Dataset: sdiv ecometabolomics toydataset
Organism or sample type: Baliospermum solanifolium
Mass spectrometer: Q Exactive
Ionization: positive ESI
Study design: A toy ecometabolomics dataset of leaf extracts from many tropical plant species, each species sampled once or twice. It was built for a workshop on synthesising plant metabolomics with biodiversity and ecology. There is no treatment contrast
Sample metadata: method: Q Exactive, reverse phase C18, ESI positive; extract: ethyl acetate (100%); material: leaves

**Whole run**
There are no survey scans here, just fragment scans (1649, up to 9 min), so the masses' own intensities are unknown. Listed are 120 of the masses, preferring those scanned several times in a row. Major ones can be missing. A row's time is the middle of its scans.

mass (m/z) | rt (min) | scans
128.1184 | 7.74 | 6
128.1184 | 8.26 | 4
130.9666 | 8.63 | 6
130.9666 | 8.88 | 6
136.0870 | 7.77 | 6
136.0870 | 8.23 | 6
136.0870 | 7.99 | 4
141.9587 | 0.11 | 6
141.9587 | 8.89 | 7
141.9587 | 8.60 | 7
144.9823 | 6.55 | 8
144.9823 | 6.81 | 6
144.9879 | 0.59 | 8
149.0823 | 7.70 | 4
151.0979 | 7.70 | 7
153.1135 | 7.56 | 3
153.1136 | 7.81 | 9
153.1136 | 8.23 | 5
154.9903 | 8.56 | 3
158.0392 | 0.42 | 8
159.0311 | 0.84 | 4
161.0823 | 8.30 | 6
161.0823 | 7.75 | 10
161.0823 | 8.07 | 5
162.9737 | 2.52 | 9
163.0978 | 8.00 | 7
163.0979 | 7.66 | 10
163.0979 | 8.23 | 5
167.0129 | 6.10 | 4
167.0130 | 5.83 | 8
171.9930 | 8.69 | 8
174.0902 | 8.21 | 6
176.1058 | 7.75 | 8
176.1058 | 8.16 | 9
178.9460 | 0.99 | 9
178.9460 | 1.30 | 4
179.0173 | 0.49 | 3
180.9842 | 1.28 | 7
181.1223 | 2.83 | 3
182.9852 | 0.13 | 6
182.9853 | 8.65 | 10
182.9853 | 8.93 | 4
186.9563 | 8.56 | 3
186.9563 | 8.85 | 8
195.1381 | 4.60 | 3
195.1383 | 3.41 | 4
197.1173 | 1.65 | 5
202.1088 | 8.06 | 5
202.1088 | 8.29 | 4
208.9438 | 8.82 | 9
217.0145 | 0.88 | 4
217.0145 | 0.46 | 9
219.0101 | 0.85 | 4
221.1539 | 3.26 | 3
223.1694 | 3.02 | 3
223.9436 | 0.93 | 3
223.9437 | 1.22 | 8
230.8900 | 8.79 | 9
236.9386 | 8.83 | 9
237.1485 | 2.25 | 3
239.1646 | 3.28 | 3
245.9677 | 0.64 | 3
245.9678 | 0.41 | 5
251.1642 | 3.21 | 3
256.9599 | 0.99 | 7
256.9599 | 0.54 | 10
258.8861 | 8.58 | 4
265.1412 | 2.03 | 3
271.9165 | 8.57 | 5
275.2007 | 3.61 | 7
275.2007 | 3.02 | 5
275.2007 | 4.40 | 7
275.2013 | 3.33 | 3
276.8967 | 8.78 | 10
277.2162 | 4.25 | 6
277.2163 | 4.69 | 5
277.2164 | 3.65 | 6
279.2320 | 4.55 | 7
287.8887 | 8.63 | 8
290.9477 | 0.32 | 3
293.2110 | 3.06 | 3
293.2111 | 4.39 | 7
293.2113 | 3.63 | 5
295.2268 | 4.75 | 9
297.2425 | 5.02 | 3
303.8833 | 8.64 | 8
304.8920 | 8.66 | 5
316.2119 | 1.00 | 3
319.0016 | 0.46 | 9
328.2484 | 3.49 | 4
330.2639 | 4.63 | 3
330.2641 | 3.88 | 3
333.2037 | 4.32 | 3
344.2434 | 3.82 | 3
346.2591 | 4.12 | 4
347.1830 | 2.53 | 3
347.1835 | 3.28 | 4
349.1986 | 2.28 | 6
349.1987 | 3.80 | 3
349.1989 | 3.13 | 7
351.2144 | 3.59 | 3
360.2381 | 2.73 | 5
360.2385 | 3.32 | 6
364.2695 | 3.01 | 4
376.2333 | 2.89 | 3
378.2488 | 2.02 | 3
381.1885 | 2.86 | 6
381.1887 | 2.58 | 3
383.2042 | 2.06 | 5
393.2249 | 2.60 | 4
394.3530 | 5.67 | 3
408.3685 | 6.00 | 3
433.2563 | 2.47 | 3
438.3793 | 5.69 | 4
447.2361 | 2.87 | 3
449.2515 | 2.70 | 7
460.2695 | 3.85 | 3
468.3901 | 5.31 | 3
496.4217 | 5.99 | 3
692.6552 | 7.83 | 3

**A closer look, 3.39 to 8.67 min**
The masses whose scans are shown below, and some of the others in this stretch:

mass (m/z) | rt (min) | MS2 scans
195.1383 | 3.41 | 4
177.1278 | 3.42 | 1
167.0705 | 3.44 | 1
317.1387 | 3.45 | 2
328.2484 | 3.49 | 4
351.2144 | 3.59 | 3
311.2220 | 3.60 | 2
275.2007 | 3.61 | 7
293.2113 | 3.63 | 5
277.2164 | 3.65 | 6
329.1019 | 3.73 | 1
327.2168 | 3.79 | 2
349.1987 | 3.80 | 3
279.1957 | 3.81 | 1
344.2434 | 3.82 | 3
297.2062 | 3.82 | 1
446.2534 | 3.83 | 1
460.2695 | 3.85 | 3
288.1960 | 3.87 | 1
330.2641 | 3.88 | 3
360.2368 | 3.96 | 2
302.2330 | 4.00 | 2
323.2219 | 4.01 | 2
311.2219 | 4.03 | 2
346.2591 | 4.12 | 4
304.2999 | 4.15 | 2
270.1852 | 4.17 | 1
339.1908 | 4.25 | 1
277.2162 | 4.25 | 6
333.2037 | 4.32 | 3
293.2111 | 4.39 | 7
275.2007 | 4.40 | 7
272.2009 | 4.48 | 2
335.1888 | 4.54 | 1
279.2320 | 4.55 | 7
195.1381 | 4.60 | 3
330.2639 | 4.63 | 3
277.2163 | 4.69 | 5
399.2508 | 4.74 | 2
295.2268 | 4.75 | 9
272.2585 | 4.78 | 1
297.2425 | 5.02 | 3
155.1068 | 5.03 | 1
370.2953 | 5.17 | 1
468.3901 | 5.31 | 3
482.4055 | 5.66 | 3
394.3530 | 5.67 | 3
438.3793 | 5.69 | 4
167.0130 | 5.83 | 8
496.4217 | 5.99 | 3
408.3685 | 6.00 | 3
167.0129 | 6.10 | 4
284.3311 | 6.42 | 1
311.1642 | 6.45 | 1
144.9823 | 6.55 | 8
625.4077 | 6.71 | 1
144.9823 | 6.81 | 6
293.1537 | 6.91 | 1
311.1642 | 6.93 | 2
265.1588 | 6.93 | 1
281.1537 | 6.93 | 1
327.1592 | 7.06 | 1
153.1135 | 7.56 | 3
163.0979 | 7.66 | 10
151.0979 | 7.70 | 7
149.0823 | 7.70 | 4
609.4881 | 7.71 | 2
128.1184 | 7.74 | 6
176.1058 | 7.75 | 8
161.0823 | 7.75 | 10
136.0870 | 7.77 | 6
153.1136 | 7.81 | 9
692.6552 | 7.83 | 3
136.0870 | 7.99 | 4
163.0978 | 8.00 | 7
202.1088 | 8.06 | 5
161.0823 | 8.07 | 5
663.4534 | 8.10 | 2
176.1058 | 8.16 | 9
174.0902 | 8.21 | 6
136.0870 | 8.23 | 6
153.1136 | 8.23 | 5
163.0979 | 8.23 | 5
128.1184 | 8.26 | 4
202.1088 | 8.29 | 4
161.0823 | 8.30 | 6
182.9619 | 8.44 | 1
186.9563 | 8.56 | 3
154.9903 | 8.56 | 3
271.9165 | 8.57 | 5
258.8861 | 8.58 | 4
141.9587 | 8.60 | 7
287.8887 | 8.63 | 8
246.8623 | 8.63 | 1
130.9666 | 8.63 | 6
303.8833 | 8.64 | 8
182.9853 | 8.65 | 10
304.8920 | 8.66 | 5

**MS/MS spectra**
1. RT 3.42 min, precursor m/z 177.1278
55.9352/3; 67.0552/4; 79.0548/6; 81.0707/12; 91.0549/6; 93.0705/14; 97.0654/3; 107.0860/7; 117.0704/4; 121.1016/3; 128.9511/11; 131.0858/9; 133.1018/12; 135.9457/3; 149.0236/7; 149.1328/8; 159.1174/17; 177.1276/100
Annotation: Composition C12H17O+; not identified further.
Annotated peaks:
  67.0552: C5H7+
  79.0548: C6H7+ loss of C6H10O
  81.0707: C6H9+ loss of C6H8O
  91.0549: C7H7+ loss of C5H10O
  93.0705: C7H9+ loss of C5H8O
  97.0654: C6H9O+ loss of C6H8
  107.0860: C8H11+ loss of C4H6O
  117.0704: C9H9+ loss of C3H8O
  121.1016: C9H13+ loss of C3H4O
  131.0858: C10H11+ loss of C2H6O
  133.1018: C10H13+ loss of C2H4O
  149.1328: C11H17+ loss of CO
  159.1174: C12H15+ loss of H2O
  177.1276: precursor

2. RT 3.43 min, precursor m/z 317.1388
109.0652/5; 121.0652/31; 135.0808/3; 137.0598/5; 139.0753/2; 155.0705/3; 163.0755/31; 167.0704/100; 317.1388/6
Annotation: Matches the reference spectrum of Epiafzelechin Trimethyl Ether. Formula C18H20O5, ion [M+H]+, structure COc1ccc(C2Oc3cc(OC)cc(OC)c3CC2O)cc1. Belongs to Flavonoids.
Annotated peaks:
  121.0652: C8H9O+ methoxybenzyl
  135.0808: C9H11O+
  137.0598: C8H9O2+
  139.0753: C8H11O2+
  155.0705: C8H11O3+
  163.0755: C10H11O2+
  167.0704: C9H11O3+
  317.1388: precursor

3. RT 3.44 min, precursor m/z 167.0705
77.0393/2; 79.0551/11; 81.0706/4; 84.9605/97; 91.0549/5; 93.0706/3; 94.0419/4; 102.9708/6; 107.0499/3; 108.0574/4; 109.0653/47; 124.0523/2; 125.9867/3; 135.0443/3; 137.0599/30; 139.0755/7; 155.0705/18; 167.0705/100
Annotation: Tentative composition C9H11O3+. The call may need more than this one scan.
Annotated peaks:
  79.0551: C6H7+ loss of C3H4O3
  81.0706: C6H9+ loss of C3H2O3
  91.0549: C7H7+ loss of C2H4O3
  109.0653: C7H9O+ loss of C2H2O2
  137.0599: C8H9O2+ loss of CH2O
  139.0755: C8H11O2+ loss of CO
  167.0705: precursor

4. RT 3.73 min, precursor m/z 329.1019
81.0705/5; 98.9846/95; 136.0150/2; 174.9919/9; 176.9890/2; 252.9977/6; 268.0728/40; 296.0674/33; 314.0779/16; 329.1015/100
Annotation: Likely formula C18H16O6 ([M+H]+, ion C18H17O6+).

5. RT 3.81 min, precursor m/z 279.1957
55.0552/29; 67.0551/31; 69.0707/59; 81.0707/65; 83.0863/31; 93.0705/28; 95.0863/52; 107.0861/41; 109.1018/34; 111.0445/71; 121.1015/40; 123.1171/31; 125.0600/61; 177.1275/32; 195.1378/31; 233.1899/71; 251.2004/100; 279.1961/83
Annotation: Composition C17H27O3+; not identified further.
Annotated peaks:
  55.0552: C4H7+
  67.0551: C5H7+
  69.0707: C5H9+
  81.0707: C6H9+
  83.0863: C6H11+
  93.0705: C7H9+
  95.0863: C7H11+
  107.0861: C8H11+
  109.1018: C8H13+
  111.0445: C6H7O2+
  121.1015: C9H13+
  123.1171: C9H15+
  125.0600: C7H9O2+
  177.1275: C12H17O+
  195.1378: C12H19O2+ loss of C5H8O
  233.1899: C16H25O+ loss of CH2O2
  251.2004: C16H27O2+ loss of CO
  279.1961: precursor

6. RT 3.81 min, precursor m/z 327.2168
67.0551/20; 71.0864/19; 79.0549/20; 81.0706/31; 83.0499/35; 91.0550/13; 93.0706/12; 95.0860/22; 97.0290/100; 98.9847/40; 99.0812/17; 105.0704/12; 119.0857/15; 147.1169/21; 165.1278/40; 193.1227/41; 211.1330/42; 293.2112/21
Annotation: Composition C18H31O5+; not identified further.
Annotated peaks:
  67.0551: C5H7+
  71.0864: C5H11+
  79.0549: C6H7+
  81.0706: C6H9+
  83.0499: C5H7O+
  91.0550: C7H7+
  93.0706: C7H9+
  95.0860: C7H11+
  97.0290: C5H5O2+
  99.0812: C6H11O+
  105.0704: C8H9+
  119.0857: C9H11+
  147.1169: C11H15+
  165.1278: C11H17O+
  193.1227: C12H17O2+
  211.1330: C12H19O3+

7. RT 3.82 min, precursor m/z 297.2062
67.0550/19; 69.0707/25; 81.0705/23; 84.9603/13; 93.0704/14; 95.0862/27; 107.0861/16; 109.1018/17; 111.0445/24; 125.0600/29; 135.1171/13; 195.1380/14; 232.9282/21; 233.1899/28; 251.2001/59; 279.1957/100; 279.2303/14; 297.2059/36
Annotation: Composition C17H29O4+; not identified further.
Annotated peaks:
  67.0550: C5H7+
  69.0707: C5H9+
  81.0705: C6H9+
  93.0704: C7H9+
  95.0862: C7H11+
  107.0861: C8H11+
  109.1018: C8H13+
  111.0445: C6H7O2+
  125.0600: C7H9O2+
  135.1171: C10H15+
  195.1380: C12H19O2+
  233.1899: C16H25O+ loss of CH2O2 + H2O
  279.1957: C17H27O3+ loss of H2O
  297.2059: precursor

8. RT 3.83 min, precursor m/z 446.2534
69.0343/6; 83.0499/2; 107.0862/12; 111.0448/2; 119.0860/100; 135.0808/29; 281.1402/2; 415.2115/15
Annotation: Likely formula C25H32O6 ([M+NH4]+, ion C25H36NO6+).
Structure candidates for C25H32O6 [M+NH4]+, most likely first:
  Cc1ccc(C2OC(C(O)CO)C3OC(c4ccc(C)c(C)c4)OC(C)C3O2)cc1C 13%
  Cc1ccc(C2OC3COC(c4ccc(C(C)C)cc4)OC3C(C(O)CO)O2)cc1C 9%
  Cc1ccc(C2OCC3OC(c4ccc(C(C)C)cc4)OC(C(O)CO)C3O2)cc1C 5%
  other 73%
Annotated peaks:
  69.0343: C4H5O+
  107.0862: C8H11+
  119.0860: C9H11+
  135.0808: C9H11O+
  415.2115: C24H31O6+ loss of CH5N

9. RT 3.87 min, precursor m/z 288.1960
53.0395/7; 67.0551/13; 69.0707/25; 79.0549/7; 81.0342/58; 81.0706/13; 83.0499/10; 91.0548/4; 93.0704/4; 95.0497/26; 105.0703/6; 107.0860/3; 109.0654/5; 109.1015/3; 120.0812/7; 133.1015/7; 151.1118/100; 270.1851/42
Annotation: Composition C18H26NO2+; not identified further. Class: Phenols.
Annotated peaks:
  53.0395: C4H5+
  67.0551: C5H7+
  69.0707: C5H9+
  79.0549: C6H7+
  81.0342: C5H5O+
  81.0706: C6H9+
  83.0499: C5H7O+
  91.0548: C7H7+
  93.0704: C7H9+
  95.0497: C6H7O+
  105.0703: C8H9+
  109.0654: C7H9O+
  120.0812: C8H10N+
  133.1015: C10H13+
  151.1118: C10H15O+
  270.1851: C18H24NO+ loss of H2O

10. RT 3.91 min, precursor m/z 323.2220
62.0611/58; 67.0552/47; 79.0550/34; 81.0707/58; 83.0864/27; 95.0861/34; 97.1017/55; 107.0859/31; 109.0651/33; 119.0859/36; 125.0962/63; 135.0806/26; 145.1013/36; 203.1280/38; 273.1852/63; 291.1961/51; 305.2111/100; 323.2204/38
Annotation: Composition C19H31O4+; not identified further.
Annotated peaks:
  67.0552: C5H7+
  79.0550: C6H7+
  81.0707: C6H9+
  83.0864: C6H11+
  95.0861: C7H11+
  97.1017: C7H13+
  107.0859: C8H11+
  109.0651: C7H9O+
  119.0859: C9H11+
  125.0962: C8H13O+
  135.0806: C9H11O+
  145.1013: C11H13+
  203.1280: C10H19O4+
  273.1852: C18H25O2+
  291.1961: C18H27O3+ loss of CH4O
  305.2111: C19H29O3+ loss of H2O
  323.2204: precursor

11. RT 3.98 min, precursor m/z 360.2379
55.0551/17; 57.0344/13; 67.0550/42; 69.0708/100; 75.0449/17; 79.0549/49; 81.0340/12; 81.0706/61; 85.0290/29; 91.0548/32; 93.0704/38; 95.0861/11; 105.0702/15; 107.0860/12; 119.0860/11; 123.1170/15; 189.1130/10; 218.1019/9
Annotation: Likely formula C18H30O6 ([M+NH4]+, ion C18H34NO6+). A better scan would help confirm this.
Annotated peaks:
  55.0551: C4H7+
  57.0344: C3H5O+
  67.0550: C5H7+
  69.0708: C5H9+
  75.0449: C3H7O2+
  79.0549: C6H7+
  81.0340: C5H5O+
  81.0706: C6H9+
  85.0290: C4H5O2+
  91.0548: C7H7+
  93.0704: C7H9+
  95.0861: C7H11+
  105.0702: C8H9+
  107.0860: C8H11+
  119.0860: C9H11+
  123.1170: C9H15+
  189.1130: C9H17O4+

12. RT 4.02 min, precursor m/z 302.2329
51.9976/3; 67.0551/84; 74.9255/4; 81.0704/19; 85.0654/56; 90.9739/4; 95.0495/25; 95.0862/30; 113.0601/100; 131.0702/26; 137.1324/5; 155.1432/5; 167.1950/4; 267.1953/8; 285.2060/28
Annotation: Likely formula C16H28O4 ([M+NH4]+, ion C16H32NO4+).
Annotated peaks:
  67.0551: C5H7+
  81.0704: C6H9+
  85.0654: C5H9O+
  95.0495: C6H7O+
  95.0862: C7H11+
  113.0601: C6H9O2+
  131.0702: C6H11O3+
  137.1324: C10H17+
  155.1432: C10H19O+
  267.1953: C16H27O3+ loss of H2O + NH3
  285.2060: C16H29O4+ loss of NH3

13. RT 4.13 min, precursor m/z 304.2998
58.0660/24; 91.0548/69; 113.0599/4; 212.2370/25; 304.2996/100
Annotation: Benzododecinium, CCCCCCCCCCCC[N+](C)(C)Cc1ccccc1 or a close isomer (C21H38N, [M]+). Class: Benzene and substituted derivatives.
Annotated peaks:
  58.0660: C3H8N+
  91.0548: C7H7+
  212.2370: C14H30N+ loss of C7H8
  304.2996: precursor

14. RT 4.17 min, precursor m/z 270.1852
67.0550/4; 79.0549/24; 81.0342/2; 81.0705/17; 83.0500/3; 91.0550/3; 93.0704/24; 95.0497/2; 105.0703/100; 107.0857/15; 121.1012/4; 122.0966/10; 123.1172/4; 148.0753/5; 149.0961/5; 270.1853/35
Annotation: Likely formula C18H23NO ([M+H]+, ion C18H24NO+). Class: Fatty Acyls.
Annotated peaks:
  67.0550: C5H7+
  79.0549: C6H7+
  81.0705: C6H9+
  93.0704: C7H9+
  105.0703: C8H9+
  107.0857: C8H11+
  121.1012: C9H13+
  122.0966: C8H12N+
  148.0753: C9H10NO+
  149.0961: C10H13O+
  270.1853: precursor

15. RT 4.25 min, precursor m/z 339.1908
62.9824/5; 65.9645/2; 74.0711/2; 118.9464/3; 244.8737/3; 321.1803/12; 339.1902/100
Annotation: Mass differences fit H2O to 321.1803. Low-mass fragments fit 74.0711 C2H8N3+.

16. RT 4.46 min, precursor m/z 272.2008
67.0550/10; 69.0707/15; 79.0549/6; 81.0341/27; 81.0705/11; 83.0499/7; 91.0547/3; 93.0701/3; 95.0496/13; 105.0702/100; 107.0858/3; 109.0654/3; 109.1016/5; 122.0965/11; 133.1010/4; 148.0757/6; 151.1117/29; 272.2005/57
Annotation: Probably FA 10:2 amide of phenethylamine, C18H25NO, as [M+H]+.
Annotated peaks:
  67.0550: C5H7+
  69.0707: C5H9+
  79.0549: C6H7+
  81.0341: C5H5O+
  81.0705: C6H9+
  83.0499: C5H7O+
  95.0496: C6H7O+
  105.0702: C8H9+
  109.1016: C8H13+
  122.0965: C8H12N+
  133.1010: C10H13+
  148.0757: C9H10NO+
  151.1117: C10H15O+
  272.2005: precursor

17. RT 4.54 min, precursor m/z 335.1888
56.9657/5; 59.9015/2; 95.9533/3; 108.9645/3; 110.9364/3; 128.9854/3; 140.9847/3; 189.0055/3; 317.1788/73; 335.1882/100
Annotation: Mass differences fit H2O to 317.1788. Candidate ion formulas, none certain: C19H28ClN2O+, score 0.28.

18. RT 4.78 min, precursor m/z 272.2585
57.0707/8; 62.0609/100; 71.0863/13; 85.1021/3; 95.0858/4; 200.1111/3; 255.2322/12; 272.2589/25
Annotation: Likely Myristoyl Ethanolamide, CCCCCCCCCCCCCC(=O)NCCO or a close isomer (C16H33NO2, [M+H]+). Class: Organonitrogen compounds.
Annotated peaks:
  57.0707: C4H9+
  62.0609: C2H8NO+
  71.0863: C5H11+
  255.2322: C16H31O2+ loss of NH3
  272.2589: precursor

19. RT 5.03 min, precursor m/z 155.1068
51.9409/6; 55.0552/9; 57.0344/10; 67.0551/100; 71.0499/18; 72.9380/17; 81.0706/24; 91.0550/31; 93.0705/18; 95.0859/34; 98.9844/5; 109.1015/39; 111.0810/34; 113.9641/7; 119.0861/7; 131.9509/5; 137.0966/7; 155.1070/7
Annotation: Likely formula C9H14O2 ([M+H]+, ion C9H15O2+).
Annotated peaks:
  55.0552: C4H7+
  57.0344: C3H5O+ loss of C6H10O
  67.0551: C5H7+ loss of C4H8O2
  71.0499: C4H7O+ loss of C5H8O
  81.0706: C6H9+ loss of C3H6O2
  91.0550: C7H7+
  93.0705: C7H9+ loss of C2H6O2
  95.0859: C7H11+ loss of C2H4O2
  109.1015: C8H13+ loss of CH2O2
  111.0810: C7H11O+ loss of C2H4O
  119.0861: C9H11+ loss of 2 H2O
  137.0966: C9H13O+ loss of H2O
  155.1070: precursor

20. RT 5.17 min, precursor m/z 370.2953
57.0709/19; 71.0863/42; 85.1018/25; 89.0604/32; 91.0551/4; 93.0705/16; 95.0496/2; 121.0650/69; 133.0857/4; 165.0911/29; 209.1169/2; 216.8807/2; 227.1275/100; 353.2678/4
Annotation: Likely formula C21H36O4 ([M+NH4]+, ion C21H40NO4+). Class: Phenol ethers.
Structure candidates for C21H36O4 [M+NH4]+, most likely first:
  CCCCCCC(C)(C)c1ccc(OCCOCCOCCO)cc1 29%
  other 71%
Annotated peaks:
  57.0709: C4H9+
  71.0863: C5H11+
  85.1018: C6H13+
  93.0705: C7H9+
  121.0650: C8H9O+
  165.0911: C10H13O2+
  227.1275: C12H19O4+

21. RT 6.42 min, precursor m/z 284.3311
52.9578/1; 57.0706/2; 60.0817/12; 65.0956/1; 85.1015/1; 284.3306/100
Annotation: Composition C19H42N+; not identified further. Class: Organonitrogen compounds.
Annotated peaks:
  57.0706: C4H9+
  60.0817: C3H10N+
  85.1015: C6H13+
  284.3306: precursor

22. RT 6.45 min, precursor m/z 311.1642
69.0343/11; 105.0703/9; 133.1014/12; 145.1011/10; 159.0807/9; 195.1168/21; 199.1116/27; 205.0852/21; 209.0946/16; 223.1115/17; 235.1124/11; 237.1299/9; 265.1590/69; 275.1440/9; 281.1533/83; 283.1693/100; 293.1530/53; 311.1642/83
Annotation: Composition C20H23O3+; not identified further.
Annotated peaks:
  69.0343: C4H5O+
  105.0703: C8H9+
  133.1014: C10H13+
  145.1011: C11H13+
  159.0807: C11H11O+
  195.1168: C15H15+
  199.1116: C14H15O+
  223.1115: C16H15O+ loss of C4H8O2
  235.1124: C17H15O+ loss of C3H8O2
  265.1590: C19H21O+ loss of CH2O2
  275.1440: C20H19O+ loss of 2 H2O
  283.1693: C19H23O2+ loss of CO
  311.1642: precursor

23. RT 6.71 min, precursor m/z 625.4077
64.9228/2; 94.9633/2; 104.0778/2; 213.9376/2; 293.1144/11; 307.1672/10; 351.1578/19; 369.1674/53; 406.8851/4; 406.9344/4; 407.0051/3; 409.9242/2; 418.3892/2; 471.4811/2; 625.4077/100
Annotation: Tentative composition C36H58NaO7+.
Annotated peaks:
  307.1672: C19H24NaO2+
  351.1578: C20H24NaO4+
  369.1674: C20H26NaO5+
  625.4077: precursor

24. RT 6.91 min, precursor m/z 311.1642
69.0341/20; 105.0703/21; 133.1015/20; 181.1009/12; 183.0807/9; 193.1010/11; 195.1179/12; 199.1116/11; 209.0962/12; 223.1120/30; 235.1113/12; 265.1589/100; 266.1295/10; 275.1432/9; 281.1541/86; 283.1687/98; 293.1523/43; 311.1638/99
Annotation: Composition C20H23O3+; not identified further.
Annotated peaks:
  69.0341: C4H5O+
  105.0703: C8H9+
  133.1015: C10H13+
  181.1009: C14H13+
  183.0807: C13H11O+
  193.1010: C15H13+
  195.1179: C15H15+
  199.1116: C14H15O+
  209.0962: C15H13O+
  223.1120: C16H15O+ loss of C4H8O2
  265.1589: C19H21O+ loss of CH2O2
  275.1432: C20H19O+ loss of 2 H2O
  281.1541: C19H21O2+ loss of CH2O
  311.1638: precursor

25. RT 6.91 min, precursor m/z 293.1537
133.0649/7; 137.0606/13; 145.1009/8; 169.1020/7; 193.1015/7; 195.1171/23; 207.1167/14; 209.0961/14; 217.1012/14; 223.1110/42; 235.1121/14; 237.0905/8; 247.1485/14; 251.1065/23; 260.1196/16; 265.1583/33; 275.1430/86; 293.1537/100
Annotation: Composition C20H21O2+; not identified further.
Annotated peaks:
  133.0649: C9H9O+
  137.0606: C8H9O2+
  145.1009: C11H13+
  169.1020: C13H13+
  193.1015: C15H13+
  195.1171: C15H15+ loss of C5H6O2
  207.1167: C16H15+ loss of C4H6O2
  209.0961: C15H13O+ loss of C5H8O
  217.1012: C17H13+ loss of C3H8O2
  235.1121: C17H15O+ loss of C3H6O
  247.1485: C19H19+ loss of CH2O2
  251.1065: C17H15O2+ loss of C3H6
  260.1196: C19H16O+•
  275.1430: C20H19O+ loss of H2O
  293.1537: precursor

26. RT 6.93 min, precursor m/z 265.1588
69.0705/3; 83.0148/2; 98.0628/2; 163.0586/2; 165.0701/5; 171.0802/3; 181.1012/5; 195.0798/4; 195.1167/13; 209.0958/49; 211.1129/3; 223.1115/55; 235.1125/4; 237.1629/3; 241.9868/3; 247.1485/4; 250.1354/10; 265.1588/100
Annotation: Composition C19H21O+; not identified further.
Structure candidates, most likely first:
  C=C1CCc2c(C)ccc3c2C(O)(C1)C(=O)C(C(C)C)=C3 as [M+H-H2O]+ 6%
  Cc1ccc2c3c(cc4c2c1C(O)CO4)C(C)(C)CCC3 as [M+H-H2O]+ (in silico) 4%
  Cc1ccc2c3c(cc4c2c1CCO4)C(C)(C)CC=C3 as [M+H]+ (in silico) 3%
  other 87%
Annotated peaks:
  69.0705: C5H9+
  165.0701: C13H9+
  171.0802: C12H11O+ loss of C7H10
  181.1012: C14H13+ loss of C5H8O
  195.1167: C15H15+ loss of C4H6O
  209.0958: C15H13O+ loss of C4H8
  211.1129: C15H15O+ loss of C4H6
  223.1115: C16H15O+ loss of C3H6
  235.1125: C17H15O+ loss of C2H6
  247.1485: C19H19+ loss of H2O
  250.1354: C18H18O+•
  265.1588: precursor

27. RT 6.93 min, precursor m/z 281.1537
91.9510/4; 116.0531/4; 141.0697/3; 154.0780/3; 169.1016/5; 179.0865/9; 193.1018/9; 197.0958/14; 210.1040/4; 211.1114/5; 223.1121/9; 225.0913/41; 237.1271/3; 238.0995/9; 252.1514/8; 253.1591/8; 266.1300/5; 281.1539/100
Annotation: Composition C19H21O2+; not identified further.
Structure candidates for C19H20O2 [M+H]+, most likely first:
  Dehydromiltirone, CC(C)C1=Cc2ccc3c(c2C(=O)C1=O)C=CCC3(C)C 20%
  Sibiriquinone a, CC(C)C1=CC(=O)c2c(ccc3c2C=CCC3(C)C)C1=O 6%
  3-tert-butyl-9,9-dimethylfluorene-1,2-dione, CC(C)(C)C1=CC2=C(C(=O)C1=O)C(C)(C)c1ccccc12 3%
  other 71%
Annotated peaks:
  141.0697: C11H9+
  169.1016: C13H13+
  179.0865: C14H11+
  193.1018: C15H13+ loss of C4H8O2
  197.0958: C14H13O+ loss of C5H8O
  211.1114: C15H15O+ loss of C4H6O
  223.1121: C16H15O+ loss of C3H6O
  225.0913: C15H13O2+ loss of C4H8
  238.0995: C16H14O2+•
  252.1514: C18H20O+•
  253.1591: C18H21O+ loss of CO
  266.1300: C18H18O2+•
  281.1539: precursor

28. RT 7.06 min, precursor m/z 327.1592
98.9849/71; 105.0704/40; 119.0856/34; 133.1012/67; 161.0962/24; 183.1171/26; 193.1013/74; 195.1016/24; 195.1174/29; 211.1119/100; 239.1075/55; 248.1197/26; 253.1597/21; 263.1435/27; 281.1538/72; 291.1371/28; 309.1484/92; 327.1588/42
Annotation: Composition C20H23O4+; not identified further.
Annotated peaks:
  105.0704: C8H9+
  119.0856: C9H11+
  133.1012: C10H13+
  161.0962: C11H13O+
  183.1171: C14H15+
  193.1013: C15H13+
  195.1016: C11H15O3+
  195.1174: C15H15+
  211.1119: C15H15O+
  239.1075: C16H15O2+ loss of C4H8O2
  248.1197: C18H16O+•
  253.1597: C18H21O+ loss of C2H2O3
  263.1435: C19H19O+ loss of CH2O2 + H2O
  281.1538: C19H21O2+ loss of CH2O2
  327.1588: precursor

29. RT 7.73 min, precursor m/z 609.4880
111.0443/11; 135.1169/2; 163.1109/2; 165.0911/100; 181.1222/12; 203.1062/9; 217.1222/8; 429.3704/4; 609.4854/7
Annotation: Composition C40H65O4+; not identified further.
Annotated peaks:
  111.0443: C6H7O2+
  165.0911: C10H13O2+
  181.1222: C11H17O2+
  217.1222: C14H17O2+
  609.4854: precursor

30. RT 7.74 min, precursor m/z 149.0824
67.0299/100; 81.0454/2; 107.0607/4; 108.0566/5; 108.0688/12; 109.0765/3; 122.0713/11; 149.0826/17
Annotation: Composition C7H9N4+; not identified further.
Structure candidates for C7H8N4 [M+H]+, most likely first:
  (2,6-dimethylpyrimidin-4-yl)cyanamide, Cc1cc(NC#N)nc(C)n1 44%
  (4,6-Dimethylpyrimidin-2-yl)cyanamide, Cc1cc(C)nc(NC#N)n1 12%
  5,7-dimethyl-[1,2,4]triazolo[1,5-a]pyrimidine, Cc1cc(C)n2ncnc2n1 9%
  other 35%
Annotated peaks:
  67.0299: C3H3N2+ loss of C4H6N2
  108.0566: C5H6N3+ loss of C2H3N
  108.0688: C6H8N2+•
  122.0713: C6H8N3+ loss of HCN
  149.0826: precursor

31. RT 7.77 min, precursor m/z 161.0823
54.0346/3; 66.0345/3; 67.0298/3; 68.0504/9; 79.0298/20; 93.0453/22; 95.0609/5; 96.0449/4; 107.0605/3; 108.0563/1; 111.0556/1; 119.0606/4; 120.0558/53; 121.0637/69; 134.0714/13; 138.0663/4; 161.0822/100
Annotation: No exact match. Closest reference: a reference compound, CCc1noc(C2CN=CNC2)n1 ([M+H-H2O]+ 163.0978), shifted by -2.0157 (-H2). Ion formula C8H9N4+. Treat the relationship as a lead only.
Annotated peaks:
  54.0346: C3H4N+
  79.0298: C4H3N2+ loss of C4H6N2
  93.0453: C5H5N2+ loss of C3H4N2
  95.0609: C5H7N2+ loss of C3H2N2
  119.0606: C7H7N2+ loss of CH2N2
  120.0558: C6H6N3+ loss of C2H3N
  121.0637: C6H7N3+•
  134.0714: C7H8N3+ loss of HCN
  161.0822: precursor

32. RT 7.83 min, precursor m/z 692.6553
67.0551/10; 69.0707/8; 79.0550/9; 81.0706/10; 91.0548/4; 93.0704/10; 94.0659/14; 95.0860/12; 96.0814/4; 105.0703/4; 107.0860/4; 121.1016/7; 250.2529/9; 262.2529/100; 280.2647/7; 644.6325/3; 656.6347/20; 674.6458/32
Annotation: Likely formula C44H85NO4 ([M+H]+, ion C44H86NO4+). Class: Fatty Acyls.
Annotated peaks:
  67.0551: C5H7+
  69.0707: C5H9+
  79.0550: C6H7+
  81.0706: C6H9+
  93.0704: C7H9+
  94.0659: C6H8N+
  95.0860: C7H11+
  105.0703: C8H9+
  121.1016: C9H13+
  250.2529: C17H32N+
  262.2529: C18H32N+
  280.2647: C18H34NO+
  656.6347: C44H82NO2+ loss of 2 H2O
  674.6458: C44H84NO3+ loss of H2O

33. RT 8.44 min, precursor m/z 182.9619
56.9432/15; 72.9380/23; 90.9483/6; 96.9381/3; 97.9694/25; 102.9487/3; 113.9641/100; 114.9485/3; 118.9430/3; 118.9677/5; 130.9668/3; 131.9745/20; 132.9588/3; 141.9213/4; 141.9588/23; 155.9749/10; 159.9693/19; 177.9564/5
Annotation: Reads as inorganic or metal-containing ion.

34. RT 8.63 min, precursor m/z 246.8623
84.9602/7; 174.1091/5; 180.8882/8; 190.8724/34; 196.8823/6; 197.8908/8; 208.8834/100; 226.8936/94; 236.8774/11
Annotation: Reads as inorganic or metal-containing ion.

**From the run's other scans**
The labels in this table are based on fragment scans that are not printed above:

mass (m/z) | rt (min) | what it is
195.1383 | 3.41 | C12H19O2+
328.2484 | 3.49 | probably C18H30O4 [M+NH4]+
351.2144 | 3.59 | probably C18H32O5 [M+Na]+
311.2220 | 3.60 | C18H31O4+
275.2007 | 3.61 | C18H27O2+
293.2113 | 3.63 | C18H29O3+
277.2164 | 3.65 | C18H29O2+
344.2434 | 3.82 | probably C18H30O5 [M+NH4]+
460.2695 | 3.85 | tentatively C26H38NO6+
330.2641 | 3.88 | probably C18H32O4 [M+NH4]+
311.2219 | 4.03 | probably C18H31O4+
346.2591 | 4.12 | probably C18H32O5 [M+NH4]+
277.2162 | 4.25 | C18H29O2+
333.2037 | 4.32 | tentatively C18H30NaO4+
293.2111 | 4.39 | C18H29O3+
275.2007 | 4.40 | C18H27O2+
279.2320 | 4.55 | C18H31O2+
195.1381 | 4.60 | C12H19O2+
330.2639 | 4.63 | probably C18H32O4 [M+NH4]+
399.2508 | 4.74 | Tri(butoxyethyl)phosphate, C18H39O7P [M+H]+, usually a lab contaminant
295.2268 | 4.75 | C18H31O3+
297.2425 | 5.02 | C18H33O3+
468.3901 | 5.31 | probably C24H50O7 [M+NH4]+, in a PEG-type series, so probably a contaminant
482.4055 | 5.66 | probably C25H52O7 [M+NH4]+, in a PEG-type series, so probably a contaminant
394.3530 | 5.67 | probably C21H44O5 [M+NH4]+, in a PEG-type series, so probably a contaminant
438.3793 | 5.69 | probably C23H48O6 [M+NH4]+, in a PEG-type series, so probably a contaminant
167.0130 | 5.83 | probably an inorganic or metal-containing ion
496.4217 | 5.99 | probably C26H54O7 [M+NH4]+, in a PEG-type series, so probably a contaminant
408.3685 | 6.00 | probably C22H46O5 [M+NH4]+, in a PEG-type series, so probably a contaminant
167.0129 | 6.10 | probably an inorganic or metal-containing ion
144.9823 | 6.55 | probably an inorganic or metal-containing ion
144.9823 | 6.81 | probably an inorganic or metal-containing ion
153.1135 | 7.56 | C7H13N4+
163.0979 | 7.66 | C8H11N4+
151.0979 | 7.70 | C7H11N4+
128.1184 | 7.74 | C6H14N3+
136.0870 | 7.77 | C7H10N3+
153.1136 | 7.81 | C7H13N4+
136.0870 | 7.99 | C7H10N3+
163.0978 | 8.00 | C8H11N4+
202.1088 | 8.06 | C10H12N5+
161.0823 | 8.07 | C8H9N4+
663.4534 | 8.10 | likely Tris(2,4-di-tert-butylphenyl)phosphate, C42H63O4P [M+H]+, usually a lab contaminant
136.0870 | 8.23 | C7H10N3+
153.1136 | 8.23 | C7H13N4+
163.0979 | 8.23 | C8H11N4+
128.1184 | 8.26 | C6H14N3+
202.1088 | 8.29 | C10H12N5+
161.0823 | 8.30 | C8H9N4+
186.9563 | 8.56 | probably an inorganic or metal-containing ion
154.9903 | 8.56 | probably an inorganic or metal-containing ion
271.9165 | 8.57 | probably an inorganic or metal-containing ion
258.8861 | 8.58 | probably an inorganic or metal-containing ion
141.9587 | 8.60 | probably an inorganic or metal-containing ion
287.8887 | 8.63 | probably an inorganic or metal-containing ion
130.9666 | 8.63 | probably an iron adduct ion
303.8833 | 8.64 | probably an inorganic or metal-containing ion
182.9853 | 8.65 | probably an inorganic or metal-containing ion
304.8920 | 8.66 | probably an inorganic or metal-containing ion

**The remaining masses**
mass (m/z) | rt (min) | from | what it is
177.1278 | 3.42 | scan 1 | C12H17O+
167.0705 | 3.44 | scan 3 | tentatively C9H11O3+
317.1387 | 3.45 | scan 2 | putatively Epiafzelechin Trimethyl Ether, C18H20O5 [M+H]+
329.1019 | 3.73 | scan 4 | probably C18H16O6 [M+H]+
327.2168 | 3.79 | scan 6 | C18H31O5+
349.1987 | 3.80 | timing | probably [M+Na]+ of the molecule that gives 344.2434 (C18H30O5)
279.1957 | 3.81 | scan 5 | C17H27O3+
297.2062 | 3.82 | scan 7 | C17H29O4+
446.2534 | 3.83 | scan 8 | probably C25H32O6 [M+NH4]+
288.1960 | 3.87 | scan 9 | C18H26NO2+
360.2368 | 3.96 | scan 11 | probably C18H30O6 [M+NH4]+
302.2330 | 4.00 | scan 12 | probably C16H28O4 [M+NH4]+
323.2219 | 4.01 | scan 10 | C19H31O4+
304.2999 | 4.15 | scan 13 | Benzododecinium or an isomer, C21H38N [M]+, usually a lab contaminant
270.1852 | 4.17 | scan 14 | probably C18H23NO [M+H]+
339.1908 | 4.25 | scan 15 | no label
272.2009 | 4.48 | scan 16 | likely FA 10:2 amide of phenethylamine, C18H25NO [M+H]+
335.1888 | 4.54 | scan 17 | no label
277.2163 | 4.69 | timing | probably [M+H-2H2O]+ of the molecule that gives 330.2639 (C18H32O4)
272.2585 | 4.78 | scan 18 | likely Myristoyl Ethanolamide or an isomer, C16H33NO2 [M+H]+
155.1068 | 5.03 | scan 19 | probably C9H14O2 [M+H]+
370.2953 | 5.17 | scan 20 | probably C21H36O4 [M+NH4]+
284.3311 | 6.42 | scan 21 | C19H42N+
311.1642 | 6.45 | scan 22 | C20H23O3+
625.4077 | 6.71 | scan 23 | tentatively C36H58NaO7+
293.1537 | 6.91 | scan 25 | C20H21O2+
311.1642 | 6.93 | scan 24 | C20H23O3+
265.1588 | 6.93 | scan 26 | C19H21O+
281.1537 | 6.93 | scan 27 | C19H21O2+
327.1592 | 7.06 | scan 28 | C20H23O4+
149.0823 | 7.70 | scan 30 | C7H9N4+
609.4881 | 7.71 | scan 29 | C40H65O4+
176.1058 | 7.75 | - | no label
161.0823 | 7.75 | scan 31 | C8H9N4+
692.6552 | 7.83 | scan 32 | probably C44H85NO4 [M+H]+
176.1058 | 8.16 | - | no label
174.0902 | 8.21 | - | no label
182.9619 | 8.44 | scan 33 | probably an inorganic or metal-containing ion
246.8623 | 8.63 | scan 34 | probably an inorganic or metal-containing ion

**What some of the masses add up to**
- At 3.82 min, 2 masses probably come from one molecule, C18H30O5: 344.2434 [M+NH4]+ and 349.1987 [M+Na]+.
- At 4.63 min, 2 masses probably come from one molecule, C18H32O4: 330.2639 [M+NH4]+ and 277.2163 [M+H-2H2O]+.